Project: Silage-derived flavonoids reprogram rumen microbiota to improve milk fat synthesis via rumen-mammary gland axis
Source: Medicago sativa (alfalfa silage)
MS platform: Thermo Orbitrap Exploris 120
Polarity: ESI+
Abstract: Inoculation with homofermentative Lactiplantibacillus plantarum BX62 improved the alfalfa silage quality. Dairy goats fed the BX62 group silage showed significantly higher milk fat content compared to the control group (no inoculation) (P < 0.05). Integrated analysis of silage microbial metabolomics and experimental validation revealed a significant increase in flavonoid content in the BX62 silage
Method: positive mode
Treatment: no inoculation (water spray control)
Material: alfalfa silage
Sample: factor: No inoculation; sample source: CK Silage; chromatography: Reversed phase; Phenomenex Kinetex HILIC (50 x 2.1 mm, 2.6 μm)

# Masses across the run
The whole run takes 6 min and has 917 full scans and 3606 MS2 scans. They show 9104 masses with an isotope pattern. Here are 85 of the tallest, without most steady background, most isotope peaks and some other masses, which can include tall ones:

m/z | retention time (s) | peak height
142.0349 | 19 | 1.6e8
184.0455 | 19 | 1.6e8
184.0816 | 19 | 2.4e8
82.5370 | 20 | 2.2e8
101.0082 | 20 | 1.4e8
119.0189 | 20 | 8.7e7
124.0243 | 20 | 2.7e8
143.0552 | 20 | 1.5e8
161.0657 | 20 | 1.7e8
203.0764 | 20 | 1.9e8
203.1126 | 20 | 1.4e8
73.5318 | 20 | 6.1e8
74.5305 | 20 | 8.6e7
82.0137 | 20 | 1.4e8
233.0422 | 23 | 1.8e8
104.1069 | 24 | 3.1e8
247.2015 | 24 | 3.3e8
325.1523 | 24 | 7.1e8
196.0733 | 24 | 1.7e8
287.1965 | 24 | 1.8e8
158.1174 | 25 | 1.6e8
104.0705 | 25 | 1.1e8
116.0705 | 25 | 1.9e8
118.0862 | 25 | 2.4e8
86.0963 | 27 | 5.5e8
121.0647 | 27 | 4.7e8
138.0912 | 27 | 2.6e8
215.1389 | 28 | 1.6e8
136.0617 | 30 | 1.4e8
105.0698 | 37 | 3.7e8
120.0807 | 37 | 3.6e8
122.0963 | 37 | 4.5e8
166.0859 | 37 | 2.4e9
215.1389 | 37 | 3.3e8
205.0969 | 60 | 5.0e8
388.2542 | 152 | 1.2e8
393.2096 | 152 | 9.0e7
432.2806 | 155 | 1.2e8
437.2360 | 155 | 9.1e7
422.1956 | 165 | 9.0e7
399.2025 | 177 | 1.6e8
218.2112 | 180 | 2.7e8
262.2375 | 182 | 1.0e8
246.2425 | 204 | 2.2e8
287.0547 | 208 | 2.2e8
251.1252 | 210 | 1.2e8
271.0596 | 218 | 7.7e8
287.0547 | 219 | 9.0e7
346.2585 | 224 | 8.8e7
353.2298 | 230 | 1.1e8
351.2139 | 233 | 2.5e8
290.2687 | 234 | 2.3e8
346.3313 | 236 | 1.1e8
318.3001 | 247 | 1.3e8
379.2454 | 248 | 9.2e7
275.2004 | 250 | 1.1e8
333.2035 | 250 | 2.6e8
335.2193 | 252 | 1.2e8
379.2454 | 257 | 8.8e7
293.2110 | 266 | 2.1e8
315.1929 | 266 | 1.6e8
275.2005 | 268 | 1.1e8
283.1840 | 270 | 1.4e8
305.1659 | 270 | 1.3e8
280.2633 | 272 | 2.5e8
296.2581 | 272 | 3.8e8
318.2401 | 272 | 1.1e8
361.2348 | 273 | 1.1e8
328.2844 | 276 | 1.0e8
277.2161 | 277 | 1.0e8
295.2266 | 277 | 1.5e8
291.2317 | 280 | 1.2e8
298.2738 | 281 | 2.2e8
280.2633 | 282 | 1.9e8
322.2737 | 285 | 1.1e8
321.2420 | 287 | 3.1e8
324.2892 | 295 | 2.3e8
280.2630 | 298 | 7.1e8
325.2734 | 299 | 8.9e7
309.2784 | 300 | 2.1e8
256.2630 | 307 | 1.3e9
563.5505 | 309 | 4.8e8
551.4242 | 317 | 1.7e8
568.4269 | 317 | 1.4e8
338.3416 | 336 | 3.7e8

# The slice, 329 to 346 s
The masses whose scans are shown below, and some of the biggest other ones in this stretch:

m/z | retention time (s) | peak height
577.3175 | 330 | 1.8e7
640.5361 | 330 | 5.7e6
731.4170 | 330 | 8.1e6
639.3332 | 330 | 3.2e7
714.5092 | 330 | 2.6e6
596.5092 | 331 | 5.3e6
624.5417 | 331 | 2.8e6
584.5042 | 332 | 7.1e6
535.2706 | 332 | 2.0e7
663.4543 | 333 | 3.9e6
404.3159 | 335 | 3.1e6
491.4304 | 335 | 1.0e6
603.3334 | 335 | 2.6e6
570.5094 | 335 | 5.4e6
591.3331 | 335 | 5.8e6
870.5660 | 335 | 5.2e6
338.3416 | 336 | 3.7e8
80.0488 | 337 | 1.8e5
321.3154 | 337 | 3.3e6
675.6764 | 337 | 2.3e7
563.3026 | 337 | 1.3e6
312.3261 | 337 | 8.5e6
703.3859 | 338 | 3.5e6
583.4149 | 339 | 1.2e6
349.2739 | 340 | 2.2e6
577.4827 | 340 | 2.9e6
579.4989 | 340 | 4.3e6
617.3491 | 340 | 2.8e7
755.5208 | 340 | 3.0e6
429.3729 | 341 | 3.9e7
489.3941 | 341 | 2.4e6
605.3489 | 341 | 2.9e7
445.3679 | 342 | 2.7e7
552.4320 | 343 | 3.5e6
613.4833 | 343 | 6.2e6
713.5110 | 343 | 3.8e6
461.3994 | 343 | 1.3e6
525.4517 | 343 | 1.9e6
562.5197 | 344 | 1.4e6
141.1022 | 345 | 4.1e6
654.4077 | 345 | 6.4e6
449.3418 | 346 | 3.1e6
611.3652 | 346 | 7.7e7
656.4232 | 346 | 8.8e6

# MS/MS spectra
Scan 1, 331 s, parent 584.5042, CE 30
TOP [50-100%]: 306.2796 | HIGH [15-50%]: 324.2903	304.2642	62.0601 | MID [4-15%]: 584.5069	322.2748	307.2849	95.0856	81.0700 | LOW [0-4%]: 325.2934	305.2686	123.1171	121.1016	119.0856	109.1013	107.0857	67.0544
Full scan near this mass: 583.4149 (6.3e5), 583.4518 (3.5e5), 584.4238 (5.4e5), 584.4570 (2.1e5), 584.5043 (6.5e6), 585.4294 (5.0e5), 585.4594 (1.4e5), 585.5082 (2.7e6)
C38H66NO3+; most likely C38H65NO3 as [M+H]+. No structure assigned. Estimated probability 0.71.
Ranked candidates for C38H65NO3 [M+H]+:
- CCC=CCC=CCC=CCCCCCCCC(=O)OCCNC(=O)CCCCCCCC=CCC=CCCCCC (in silico) (0.10)
- CCC=CCC=CCC=CCCCCCCCC(=O)N(CCO)C(=O)CCCCCCCC=CCC=CCCCCC (in silico) (0.05)
- none of these (0.85)
Assigned peaks:
- 584.5069: precursor
- 324.2903: C20H38NO2+
- 322.2748: C20H36NO2+
- 306.2796: C20H36NO+
- 304.2642: C20H34NO+
- 95.0856: C7H11+
- 81.0700: C6H9+
- 62.0601: C2H8NO+

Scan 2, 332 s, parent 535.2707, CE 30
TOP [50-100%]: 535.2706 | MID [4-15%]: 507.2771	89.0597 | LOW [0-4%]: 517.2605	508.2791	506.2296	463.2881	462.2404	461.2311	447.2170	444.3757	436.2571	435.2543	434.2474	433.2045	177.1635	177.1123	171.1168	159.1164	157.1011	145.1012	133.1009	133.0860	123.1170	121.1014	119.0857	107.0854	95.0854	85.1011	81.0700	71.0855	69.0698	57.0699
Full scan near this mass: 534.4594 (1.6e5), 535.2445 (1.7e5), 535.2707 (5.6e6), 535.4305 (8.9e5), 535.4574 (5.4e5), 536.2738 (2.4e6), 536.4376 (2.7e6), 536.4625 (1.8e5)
Losses from the precursor: CO to 507.2771. Low-mass fragments fit 171.1168 C13H15+, 159.1164 C12H15+, 157.1011 C12H13+, 145.1012 C11H13+, 133.1009 C10H13+, 133.0860 C6H13O3+, 123.1170 C9H15+, 121.1014 C9H13+, 119.0857 C9H11+, 107.0854 C8H11+, 95.0854 C7H11+, 89.0597 C4H9O2+, 85.1011 C6H13+, 81.0700 C6H9+, 71.0855 C5H11+, 69.0698 C5H9+, 57.0699 C4H9+. Often a marker: 133.0860 (polyethylene glycol unit), 89.0597 (polyethylene glycol unit); isomers are possible. Candidate ion formulas, none certain: C27H44NaO7S+ 0.11.

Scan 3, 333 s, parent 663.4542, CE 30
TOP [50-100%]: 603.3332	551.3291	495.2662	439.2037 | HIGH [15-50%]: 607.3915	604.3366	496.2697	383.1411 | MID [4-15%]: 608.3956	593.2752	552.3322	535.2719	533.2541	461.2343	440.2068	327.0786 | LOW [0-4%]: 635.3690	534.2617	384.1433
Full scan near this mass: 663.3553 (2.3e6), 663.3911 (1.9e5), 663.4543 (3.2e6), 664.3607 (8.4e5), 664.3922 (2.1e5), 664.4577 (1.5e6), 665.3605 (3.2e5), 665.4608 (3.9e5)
[M+H]+ of C42H63O4P, probably Tris(2,4-di-tert-butylphenyl)phosphate, CC(C)(C)c1ccc(OP(=O)(Oc2ccc(C(C)(C)C)cc2C(C)(C)C)Oc2ccc(C(C)(C)C)cc2C(C)(C)C)c(C(C)(C)C)c1. Estimated probability 0.81. Class: Organic phosphoric acids and derivatives.
Ranked candidates for C42H63O4P [M+H]+:
- Tris(2,4-di-tert-butylphenyl)phosphate, CC(C)(C)c1ccc(OP(=O)(Oc2ccc(C(C)(C)C)cc2C(C)(C)C)Oc2ccc(C(C)(C)C)cc2C(C)(C)C)c(C(C)(C)C)c1 (0.81)
- none of these (0.19)
Assigned peaks:
- 607.3915: C38H56O4P+
- 551.3291: C34H48O4P+
- 495.2662: C30H40O4P+
- 439.2037: C26H32O4P+
- 383.1411: C22H24O4P+
- 327.0786: C18H16O4P+

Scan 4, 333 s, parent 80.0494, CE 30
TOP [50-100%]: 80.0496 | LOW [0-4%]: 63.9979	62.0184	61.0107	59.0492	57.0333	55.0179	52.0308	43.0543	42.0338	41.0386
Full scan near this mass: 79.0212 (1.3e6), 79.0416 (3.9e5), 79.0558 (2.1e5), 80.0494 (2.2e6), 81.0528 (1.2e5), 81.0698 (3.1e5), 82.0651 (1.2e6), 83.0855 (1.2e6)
Ion formula probably C5H6N+.

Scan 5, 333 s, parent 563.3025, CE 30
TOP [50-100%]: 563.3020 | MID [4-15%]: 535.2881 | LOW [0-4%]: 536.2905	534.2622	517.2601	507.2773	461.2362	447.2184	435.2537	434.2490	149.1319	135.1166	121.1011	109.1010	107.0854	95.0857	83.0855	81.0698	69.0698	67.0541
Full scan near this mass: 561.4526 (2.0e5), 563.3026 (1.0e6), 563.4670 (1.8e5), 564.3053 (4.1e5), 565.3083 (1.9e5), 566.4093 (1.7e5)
Losses from the precursor: C2H6O to 517.2601. Low-mass fragments fit 149.1319 C11H17+, 135.1166 C10H15+, 121.1011 C9H13+, 109.1010 C8H13+, 107.0854 C8H11+, 95.0857 C7H11+, 83.0855 C6H11+, 81.0698 C6H9+, 69.0698 C5H9+, 67.0541 C5H7+.

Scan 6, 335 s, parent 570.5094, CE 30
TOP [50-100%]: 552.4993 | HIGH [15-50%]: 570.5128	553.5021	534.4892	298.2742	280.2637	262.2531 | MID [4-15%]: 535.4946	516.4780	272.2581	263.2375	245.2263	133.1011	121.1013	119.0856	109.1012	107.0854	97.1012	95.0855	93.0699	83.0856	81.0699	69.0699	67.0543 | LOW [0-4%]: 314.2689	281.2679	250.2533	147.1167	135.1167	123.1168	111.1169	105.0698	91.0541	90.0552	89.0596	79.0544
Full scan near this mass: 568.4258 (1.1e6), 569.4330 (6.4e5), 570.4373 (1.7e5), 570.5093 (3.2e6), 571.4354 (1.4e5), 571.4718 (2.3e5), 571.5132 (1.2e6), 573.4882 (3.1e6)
C34H68NO5+; most likely C34H67NO5 as [M+H]+. No structure assigned. Estimated probability 0.97.
Assigned peaks:
- 570.5128: precursor
- 552.4993: C34H66NO4+
- 534.4892: C34H64NO3+
- 516.4780: C34H62NO2+
- 298.2742: C18H36NO2+
- 280.2637: C18H34NO+
- 272.2581: C16H34NO2+
- 263.2375: C18H31O+
- 262.2531: C18H32N+
- 245.2263: C18H29+
- 133.1011: C10H13+
- 121.1013: C9H13+
- 119.0856: C9H11+
- 109.1012: C8H13+
- 107.0854: C8H11+
- 97.1012: C7H13+
- 95.0855: C7H11+
- 93.0699: C7H9+
- 83.0856: C6H11+
- 81.0699: C6H9+
- 69.0699: C5H9+
- 67.0543: C5H7+

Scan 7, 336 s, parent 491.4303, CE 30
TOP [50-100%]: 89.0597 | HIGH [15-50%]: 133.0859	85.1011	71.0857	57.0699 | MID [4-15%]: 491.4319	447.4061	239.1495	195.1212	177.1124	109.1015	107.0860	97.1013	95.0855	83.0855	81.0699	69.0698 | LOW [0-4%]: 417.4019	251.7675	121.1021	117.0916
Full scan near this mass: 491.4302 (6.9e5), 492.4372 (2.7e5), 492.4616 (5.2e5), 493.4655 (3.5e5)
C28H59O6+; most likely C28H58O6 as [M+H]+. No structure assigned. Estimated probability 0.97. Class: Organooxygen compounds.
Assigned peaks:
- 491.4319: precursor
- 447.4061: C26H55O5+
- 239.1495: C10H23O6+
- 109.1015: C8H13+
- 107.0860: C8H11+
- 97.1013: C7H13+
- 95.0855: C7H11+
- 85.1011: C6H13+
- 83.0855: C6H11+
- 81.0699: C6H9+
- 71.0857: C5H11+
- 69.0698: C5H9+
- 57.0699: C4H9+

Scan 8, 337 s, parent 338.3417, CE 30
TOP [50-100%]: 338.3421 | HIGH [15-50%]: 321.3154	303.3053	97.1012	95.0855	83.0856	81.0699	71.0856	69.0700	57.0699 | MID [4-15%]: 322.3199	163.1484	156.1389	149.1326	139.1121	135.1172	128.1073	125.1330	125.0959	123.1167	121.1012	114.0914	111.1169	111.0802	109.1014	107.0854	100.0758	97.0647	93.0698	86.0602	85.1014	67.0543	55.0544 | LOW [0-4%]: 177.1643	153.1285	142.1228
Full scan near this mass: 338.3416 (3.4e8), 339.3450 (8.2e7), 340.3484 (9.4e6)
Ion formula C22H44NO+; adduct and structure open. Estimated probability 1.00. Class: Fatty Acyls.
Assigned peaks:
- 338.3421: precursor
- 321.3154: C22H41O+
- 303.3053: C22H39+
- 177.1643: C13H21+
- 163.1484: C12H19+
- 156.1389: C9H18NO+
- 149.1326: C11H17+
- 142.1228: C8H16NO+
- 139.1121: C9H15O+
- 135.1172: C10H15+
- 128.1073: C7H14NO+
- 125.1330: C9H17+
- 125.0959: C8H13O+
- 123.1167: C9H15+
- 121.1012: C9H13+
- 114.0914: C6H12NO+
- 111.1169: C8H15+
- 111.0802: C7H11O+
- 109.1014: C8H13+
- 107.0854: C8H11+
- 100.0758: C5H10NO+
- 97.1012: C7H13+
- 97.0647: C6H9O+
- 95.0855: C7H11+
- 93.0698: C7H9+
- 86.0602: C4H8NO+
- 85.1014: C6H13+
- 83.0856: C6H11+
- 81.0699: C6H9+
- 71.0856: C5H11+
- 69.0700: C5H9+
- 67.0543: C5H7+
- 57.0699: C4H9+
- 55.0544: C4H7+

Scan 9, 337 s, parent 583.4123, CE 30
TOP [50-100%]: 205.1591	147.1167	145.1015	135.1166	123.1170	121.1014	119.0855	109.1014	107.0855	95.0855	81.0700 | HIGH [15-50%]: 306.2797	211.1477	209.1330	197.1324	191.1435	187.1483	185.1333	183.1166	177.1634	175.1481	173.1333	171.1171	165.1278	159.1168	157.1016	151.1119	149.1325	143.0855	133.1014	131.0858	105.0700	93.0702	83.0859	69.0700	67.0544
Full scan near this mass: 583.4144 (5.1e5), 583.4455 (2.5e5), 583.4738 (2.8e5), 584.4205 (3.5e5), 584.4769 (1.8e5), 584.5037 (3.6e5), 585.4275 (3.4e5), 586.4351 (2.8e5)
Ion formula probably C40H55O3+. Estimated probability 0.57. The spectrum may be mixed.
Assigned peaks:
- 211.1477: C16H19+
- 209.1330: C16H17+
- 205.1591: C14H21O+
- 197.1324: C15H17+
- 191.1435: C13H19O+
- 187.1483: C14H19+
- 185.1333: C14H17+
- 183.1166: C14H15+
- 177.1634: C13H21+
- 175.1481: C13H19+
- 173.1333: C13H17+
- 171.1171: C13H15+
- 165.1278: C11H17O+
- 159.1168: C12H15+
- 157.1016: C12H13+
- 151.1119: C10H15O+
- 149.1325: C11H17+
- 147.1167: C11H15+
- 145.1015: C11H13+
- 143.0855: C11H11+
- 135.1166: C10H15+
- 133.1014: C10H13+
- 131.0858: C10H11+
- 123.1170: C9H15+
- 121.1014: C9H13+
- 119.0855: C9H11+
- 109.1014: C8H13+
- 107.0855: C8H11+
- 105.0700: C8H9+
- 95.0855: C7H11+
- 93.0702: C7H9+
- 83.0859: C6H11+
- 81.0700: C6H9+
- 69.0700: C5H9+
- 67.0544: C5H7+

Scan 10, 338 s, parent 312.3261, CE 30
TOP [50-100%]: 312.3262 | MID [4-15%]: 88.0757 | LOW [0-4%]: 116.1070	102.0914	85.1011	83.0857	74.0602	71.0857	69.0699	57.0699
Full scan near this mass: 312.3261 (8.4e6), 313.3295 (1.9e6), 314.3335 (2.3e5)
Ion formula C20H42NO+; adduct and structure open. Estimated probability 1.00. Class: Fatty Acyls. Possibly formed in the source.
Assigned peaks:
- 312.3262: precursor
- 116.1070: C6H14NO+
- 102.0914: C5H12NO+
- 88.0757: C4H10NO+
- 85.1011: C6H13+
- 83.0857: C6H11+
- 74.0602: C3H8NO+
- 71.0857: C5H11+
- 69.0699: C5H9+
- 57.0699: C4H9+

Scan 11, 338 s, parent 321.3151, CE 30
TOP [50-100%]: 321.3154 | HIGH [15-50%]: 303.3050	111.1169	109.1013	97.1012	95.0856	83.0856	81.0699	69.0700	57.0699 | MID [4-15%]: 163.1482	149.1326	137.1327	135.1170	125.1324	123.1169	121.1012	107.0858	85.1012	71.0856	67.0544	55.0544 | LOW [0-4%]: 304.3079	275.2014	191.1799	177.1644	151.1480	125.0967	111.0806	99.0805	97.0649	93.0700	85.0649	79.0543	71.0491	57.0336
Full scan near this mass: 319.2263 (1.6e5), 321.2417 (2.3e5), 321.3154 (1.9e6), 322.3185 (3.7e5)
Comes out with scan 8, and together they fit one molecule, C22H43NO, as [M+H]+ there and [M+H-NH3]+ here. The ion is then C22H41O+.
Assigned peaks:
- 321.3154: precursor
- 303.3050: C22H39+
- 191.1799: C14H23+
- 177.1644: C13H21+
- 163.1482: C12H19+
- 151.1480: C11H19+
- 149.1326: C11H17+
- 137.1327: C10H17+
- 135.1170: C10H15+
- 125.1324: C9H17+
- 125.0967: C8H13O+
- 123.1169: C9H15+
- 121.1012: C9H13+
- 111.1169: C8H15+
- 111.0806: C7H11O+
- 109.1013: C8H13+
- 107.0858: C8H11+
- 99.0805: C6H11O+
- 97.1012: C7H13+
- 97.0649: C6H9O+
- 95.0856: C7H11+
- 93.0700: C7H9+
- 85.1012: C6H13+
- 85.0649: C5H9O+
- 83.0856: C6H11+
- 81.0699: C6H9+
- 79.0543: C6H7+
- 71.0856: C5H11+
- 71.0491: C4H7O+
- 69.0700: C5H9+
- 67.0544: C5H7+
- 57.0699: C4H9+
- 57.0336: C3H5O+
- 55.0544: C4H7+

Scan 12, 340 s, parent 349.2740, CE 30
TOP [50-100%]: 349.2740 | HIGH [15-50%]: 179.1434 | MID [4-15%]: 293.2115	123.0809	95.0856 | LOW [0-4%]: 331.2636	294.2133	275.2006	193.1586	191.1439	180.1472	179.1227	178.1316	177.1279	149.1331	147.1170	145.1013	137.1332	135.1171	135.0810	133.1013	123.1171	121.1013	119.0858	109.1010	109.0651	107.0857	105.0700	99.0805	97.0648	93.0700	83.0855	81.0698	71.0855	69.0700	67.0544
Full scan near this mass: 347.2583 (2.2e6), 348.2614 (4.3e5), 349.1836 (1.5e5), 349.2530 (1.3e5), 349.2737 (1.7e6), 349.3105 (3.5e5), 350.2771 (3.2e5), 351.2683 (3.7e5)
Tentatively 12,15-Epoxy-13,14-dimethyleicosa-10,12,14-trienoic acid, CCCCCc1oc(C=CCCCCCCCCC(=O)O)c(C)c1C or a related isomer (C22H36O3, [M+H]+). Estimated probability 0.51.
Ranked candidates for C22H36O3 [M+H]+:
- 12,15-Epoxy-13,14-dimethyleicosa-10,12,14-trienoic acid, CCCCCc1oc(C=CCCCCCCCCC(=O)O)c(C)c1C (0.41)
- none of these (0.59)
Assigned peaks:
- 349.2740: precursor
- 331.2636: C22H35O2+
- 293.2115: C18H29O3+
- 193.1586: C13H21O+
- 179.1434: C12H19O+
- 147.1170: C11H15+
- 135.0810: C9H11O+
- 133.1013: C10H13+
- 123.1171: C9H15+
- 123.0809: C8H11O+
- 121.1013: C9H13+
- 119.0858: C9H11+
- 109.1010: C8H13+
- 95.0856: C7H11+
- 81.0698: C6H9+
- 71.0855: C5H11+
- 69.0700: C5H9+

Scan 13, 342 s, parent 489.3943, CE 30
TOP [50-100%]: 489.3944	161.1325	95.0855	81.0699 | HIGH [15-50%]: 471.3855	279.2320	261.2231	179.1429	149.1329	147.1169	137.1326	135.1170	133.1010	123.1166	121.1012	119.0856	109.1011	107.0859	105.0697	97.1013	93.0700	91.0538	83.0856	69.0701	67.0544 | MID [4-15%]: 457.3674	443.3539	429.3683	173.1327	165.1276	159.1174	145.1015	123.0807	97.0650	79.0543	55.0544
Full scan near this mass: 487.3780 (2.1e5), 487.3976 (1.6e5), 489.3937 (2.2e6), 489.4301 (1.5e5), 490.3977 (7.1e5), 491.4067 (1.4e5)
Ion formula C31H53O4+; adduct and structure open. Estimated probability 0.97.
Assigned peaks:
- 489.3944: precursor
- 457.3674: C30H49O3+
- 279.2320: C18H31O2+
- 179.1429: C12H19O+
- 173.1327: C13H17+
- 165.1276: C11H17O+
- 161.1325: C12H17+
- 159.1174: C12H15+
- 149.1329: C11H17+
- 147.1169: C11H15+
- 145.1015: C11H13+
- 137.1326: C10H17+
- 135.1170: C10H15+
- 133.1010: C10H13+
- 123.1166: C9H15+
- 123.0807: C8H11O+
- 121.1012: C9H13+
- 119.0856: C9H11+
- 109.1011: C8H13+
- 107.0859: C8H11+
- 105.0697: C8H9+
- 97.1013: C7H13+
- 97.0650: C6H9O+
- 95.0855: C7H11+
- 93.0700: C7H9+
- 91.0538: C7H7+
- 83.0856: C6H11+
- 81.0699: C6H9+
- 79.0543: C6H7+
- 69.0701: C5H9+
- 67.0544: C5H7+
- 55.0544: C4H7+

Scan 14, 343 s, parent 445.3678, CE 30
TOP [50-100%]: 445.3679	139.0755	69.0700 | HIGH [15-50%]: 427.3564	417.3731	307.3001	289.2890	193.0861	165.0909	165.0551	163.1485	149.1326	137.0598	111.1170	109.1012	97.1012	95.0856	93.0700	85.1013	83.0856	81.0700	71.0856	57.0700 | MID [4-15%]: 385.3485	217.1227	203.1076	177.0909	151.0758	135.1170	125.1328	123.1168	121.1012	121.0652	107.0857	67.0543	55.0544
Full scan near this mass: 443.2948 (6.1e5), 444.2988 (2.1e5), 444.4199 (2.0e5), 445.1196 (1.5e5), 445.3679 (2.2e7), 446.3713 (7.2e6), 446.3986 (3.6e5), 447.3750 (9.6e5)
Ion formula C29H49O3+; adduct and structure open. Estimated probability 0.98.
Assigned peaks:
- 445.3679: precursor
- 427.3564: C29H47O2+
- 417.3731: C28H49O2+
- 307.3001: C21H39O+
- 289.2890: C21H37+
- 217.1227: C14H17O2+
- 203.1076: C13H15O2+
- 193.0861: C11H13O3+
- 177.0909: C11H13O2+
- 165.0909: C10H13O2+
- 165.0551: C9H9O3+
- 163.1485: C12H19+
- 151.0758: C9H11O2+
- 149.1326: C11H17+
- 139.0755: C8H11O2+
- 137.0598: C8H9O2+
- 135.1170: C10H15+
- 125.1328: C9H17+
- 123.1168: C9H15+
- 121.1012: C9H13+
- 121.0652: C8H9O+
- 111.1170: C8H15+
- 109.1012: C8H13+
- 107.0857: C8H11+
- 97.1012: C7H13+
- 95.0856: C7H11+
- 93.0700: C7H9+
- 85.1013: C6H13+
- 83.0856: C6H11+
- 81.0700: C6H9+
- 71.0856: C5H11+
- 69.0700: C5H9+
- 67.0543: C5H7+
- 57.0700: C4H9+
- 55.0544: C4H7+

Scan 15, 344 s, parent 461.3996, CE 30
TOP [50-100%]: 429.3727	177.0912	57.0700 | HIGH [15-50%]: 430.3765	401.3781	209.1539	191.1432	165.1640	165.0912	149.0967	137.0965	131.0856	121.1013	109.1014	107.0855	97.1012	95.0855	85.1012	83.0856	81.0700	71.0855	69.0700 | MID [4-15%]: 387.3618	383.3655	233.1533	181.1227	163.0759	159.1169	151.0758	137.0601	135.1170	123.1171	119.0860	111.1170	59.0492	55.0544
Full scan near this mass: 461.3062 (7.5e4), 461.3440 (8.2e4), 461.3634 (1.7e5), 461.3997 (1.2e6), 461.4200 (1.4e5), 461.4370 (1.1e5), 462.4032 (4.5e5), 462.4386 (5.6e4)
Ion formula probably C30H53O3+. Estimated probability 0.66.
Ranked candidates for C30H52O3 [M+H]+:
- COC12OC(C)(CCCC(C)CCCC(C)CCCC(C)C)CCC1=C(C)C(=O)C(C)=C2C (0.08)
- C=C1C(C)=C(C)C2(C(C)=O)OC(C)(CCCC(C)CCCC(C)CCCC(C)C)CCC12O (0.06)
- CCCC1=C(CCC(C)(O)CCCC(C)CCCC(C)CCCC(C)C)C(=O)C(C)=CC1=O (0.04)
- CCC(C)CCCC(C)CCCC(C)CCCC(C)(O)CCC1=C(C)C(=O)C(C)=C(C)C1=O (0.04)
- CC1=C(C)C(=O)C2(CCC(C)(C)CCCC(C)CCCC(C)CCCC(C)C)OC2(C)C1=O (in silico) (0.04)
- none of these (0.74)
Assigned peaks:
- 429.3727: C29H49O2+
- 401.3781: C28H49O+
- 387.3618: C27H47O+
- 233.1533: C15H21O2+
- 209.1539: C13H21O2+
- 191.1432: C13H19O+
- 181.1227: C11H17O2+
- 177.0912: C11H13O2+
- 165.1640: C12H21+
- 165.0912: C10H13O2+
- 163.0759: C10H11O2+
- 159.1169: C12H15+
- 151.0758: C9H11O2+
- 149.0967: C10H13O+
- 137.0965: C9H13O+
- 137.0601: C8H9O2+
- 135.1170: C10H15+
- 131.0856: C10H11+
- 123.1171: C9H15+
- 121.1013: C9H13+
- 119.0860: C9H11+
- 111.1170: C8H15+
- 109.1014: C8H13+
- 107.0855: C8H11+
- 97.1012: C7H13+
- 95.0855: C7H11+
- 85.1012: C6H13+
- 83.0856: C6H11+
- 81.0700: C6H9+
- 71.0855: C5H11+
- 69.0700: C5H9+
- 59.0492: C3H7O+
- 57.0700: C4H9+
- 55.0544: C4H7+

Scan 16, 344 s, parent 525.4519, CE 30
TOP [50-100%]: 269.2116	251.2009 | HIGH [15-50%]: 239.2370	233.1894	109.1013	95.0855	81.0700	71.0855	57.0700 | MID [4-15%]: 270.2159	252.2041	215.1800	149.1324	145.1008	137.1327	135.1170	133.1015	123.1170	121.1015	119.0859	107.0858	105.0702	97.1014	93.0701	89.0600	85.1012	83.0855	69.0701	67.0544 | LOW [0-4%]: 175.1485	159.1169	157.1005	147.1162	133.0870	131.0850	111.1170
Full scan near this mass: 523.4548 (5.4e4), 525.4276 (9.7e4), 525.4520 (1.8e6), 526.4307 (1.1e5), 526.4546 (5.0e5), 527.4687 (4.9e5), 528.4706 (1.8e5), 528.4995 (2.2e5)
Best formula C32H60O5 as [M+H]+; not identified further.
Assigned peaks:
- 269.2116: C16H29O3+
- 251.2009: C16H27O2+
- 239.2370: C16H31O+
- 233.1894: C16H25O+
- 215.1800: C16H23+
- 149.1324: C11H17+
- 145.1008: C11H13+
- 137.1327: C10H17+
- 135.1170: C10H15+
- 133.1015: C10H13+
- 123.1170: C9H15+
- 121.1015: C9H13+
- 119.0859: C9H11+
- 109.1013: C8H13+
- 107.0858: C8H11+
- 105.0702: C8H9+
- 97.1014: C7H13+
- 95.0855: C7H11+
- 93.0701: C7H9+
- 85.1012: C6H13+
- 83.0855: C6H11+
- 81.0700: C6H9+
- 71.0855: C5H11+
- 69.0701: C5H9+
- 67.0544: C5H7+
- 57.0700: C4H9+

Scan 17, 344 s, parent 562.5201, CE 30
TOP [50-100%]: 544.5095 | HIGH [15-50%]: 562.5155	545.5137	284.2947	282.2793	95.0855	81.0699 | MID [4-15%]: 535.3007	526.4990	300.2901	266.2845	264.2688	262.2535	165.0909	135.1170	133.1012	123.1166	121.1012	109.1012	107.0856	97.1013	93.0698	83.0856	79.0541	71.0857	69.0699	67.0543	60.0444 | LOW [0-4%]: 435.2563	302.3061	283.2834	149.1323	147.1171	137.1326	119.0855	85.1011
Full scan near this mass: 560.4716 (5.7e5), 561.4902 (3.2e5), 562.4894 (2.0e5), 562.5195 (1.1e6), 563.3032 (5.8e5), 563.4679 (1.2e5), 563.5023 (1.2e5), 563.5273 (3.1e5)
[M+H]+ of Cer 36:3;O2, C36H67NO3. Estimated probability 0.91.
Assigned peaks:
- 562.5155: precursor
- 544.5095: C36H66NO2+
- 526.4990: C36H64NO+
- 300.2901: C18H38NO2+
- 284.2947: C18H38NO+
- 282.2793: C18H36NO+
- 266.2845: C18H36N+
- 264.2688: C18H34N+
- 262.2535: C18H32N+
- 165.0909: C10H13O2+
- 135.1170: C10H15+
- 133.1012: C10H13+
- 123.1166: C9H15+
- 121.1012: C9H13+
- 109.1012: C8H13+
- 107.0856: C8H11+
- 97.1013: C7H13+
- 95.0855: C7H11+
- 93.0698: C7H9+
- 83.0856: C6H11+
- 81.0699: C6H9+
- 79.0541: C6H7+
- 71.0857: C5H11+
- 69.0699: C5H9+
- 67.0543: C5H7+
- 60.0444: C2H6NO+

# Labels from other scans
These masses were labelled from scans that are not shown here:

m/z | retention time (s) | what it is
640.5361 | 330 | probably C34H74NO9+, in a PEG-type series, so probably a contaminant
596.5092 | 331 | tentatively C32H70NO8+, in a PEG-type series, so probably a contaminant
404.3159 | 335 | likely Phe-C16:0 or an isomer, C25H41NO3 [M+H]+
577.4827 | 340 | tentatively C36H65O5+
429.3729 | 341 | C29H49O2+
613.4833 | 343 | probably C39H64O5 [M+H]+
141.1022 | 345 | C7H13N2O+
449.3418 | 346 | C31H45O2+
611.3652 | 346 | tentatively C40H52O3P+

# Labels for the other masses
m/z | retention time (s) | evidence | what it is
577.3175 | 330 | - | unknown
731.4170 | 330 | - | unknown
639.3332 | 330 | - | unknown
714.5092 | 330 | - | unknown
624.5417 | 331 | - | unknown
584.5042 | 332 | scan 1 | probably C38H65NO3 [M+H]+
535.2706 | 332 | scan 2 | unknown
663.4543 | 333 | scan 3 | likely Tris(2,4-di-tert-butylphenyl)phosphate, C42H63O4P [M+H]+, usually a lab contaminant
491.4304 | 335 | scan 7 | probably C28H58O6 [M+H]+
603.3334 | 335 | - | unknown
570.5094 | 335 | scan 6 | probably C34H67NO5 [M+H]+
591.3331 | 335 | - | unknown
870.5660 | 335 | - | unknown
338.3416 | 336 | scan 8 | C22H44NO+, which with 675.6764 and 321.3154 fits [M+H]+ of C22H43NO
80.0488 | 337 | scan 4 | tentatively C5H6N+
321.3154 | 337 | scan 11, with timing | probably [M+H-NH3]+ of the molecule that gives 338.3416 (C22H43NO)
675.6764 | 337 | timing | probably [2M+H]+ of the molecule that gives 338.3416 (C22H43NO)
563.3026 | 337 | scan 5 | unknown
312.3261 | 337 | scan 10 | C20H42NO+
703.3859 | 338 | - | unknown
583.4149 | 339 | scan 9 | tentatively C40H55O3+ (the spectrum may be mixed)
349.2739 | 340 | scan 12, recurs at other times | tentatively 12,15-Epoxy-13,14-dimethyleicosa-10,12,14-trienoic acid or an isomer, C22H36O3 [M+H]+ (perhaps background, or a peak's tail)
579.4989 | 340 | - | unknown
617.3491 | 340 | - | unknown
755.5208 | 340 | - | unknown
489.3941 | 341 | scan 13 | C31H53O4+
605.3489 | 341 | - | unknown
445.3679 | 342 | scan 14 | C29H49O3+
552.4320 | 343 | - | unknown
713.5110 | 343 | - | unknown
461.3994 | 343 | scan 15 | tentatively C30H53O3+
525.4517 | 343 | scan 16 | probably C32H60O5 [M+H]+
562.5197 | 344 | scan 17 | Cer 36:3;O2, C36H67NO3 [M+H]+
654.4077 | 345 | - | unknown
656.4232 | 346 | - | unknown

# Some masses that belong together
- At 336 s, 3 masses probably come from one molecule, C22H43NO: 338.3416 [M+H]+, 675.6764 [2M+H]+ and 321.3154 [M+H-NH3]+.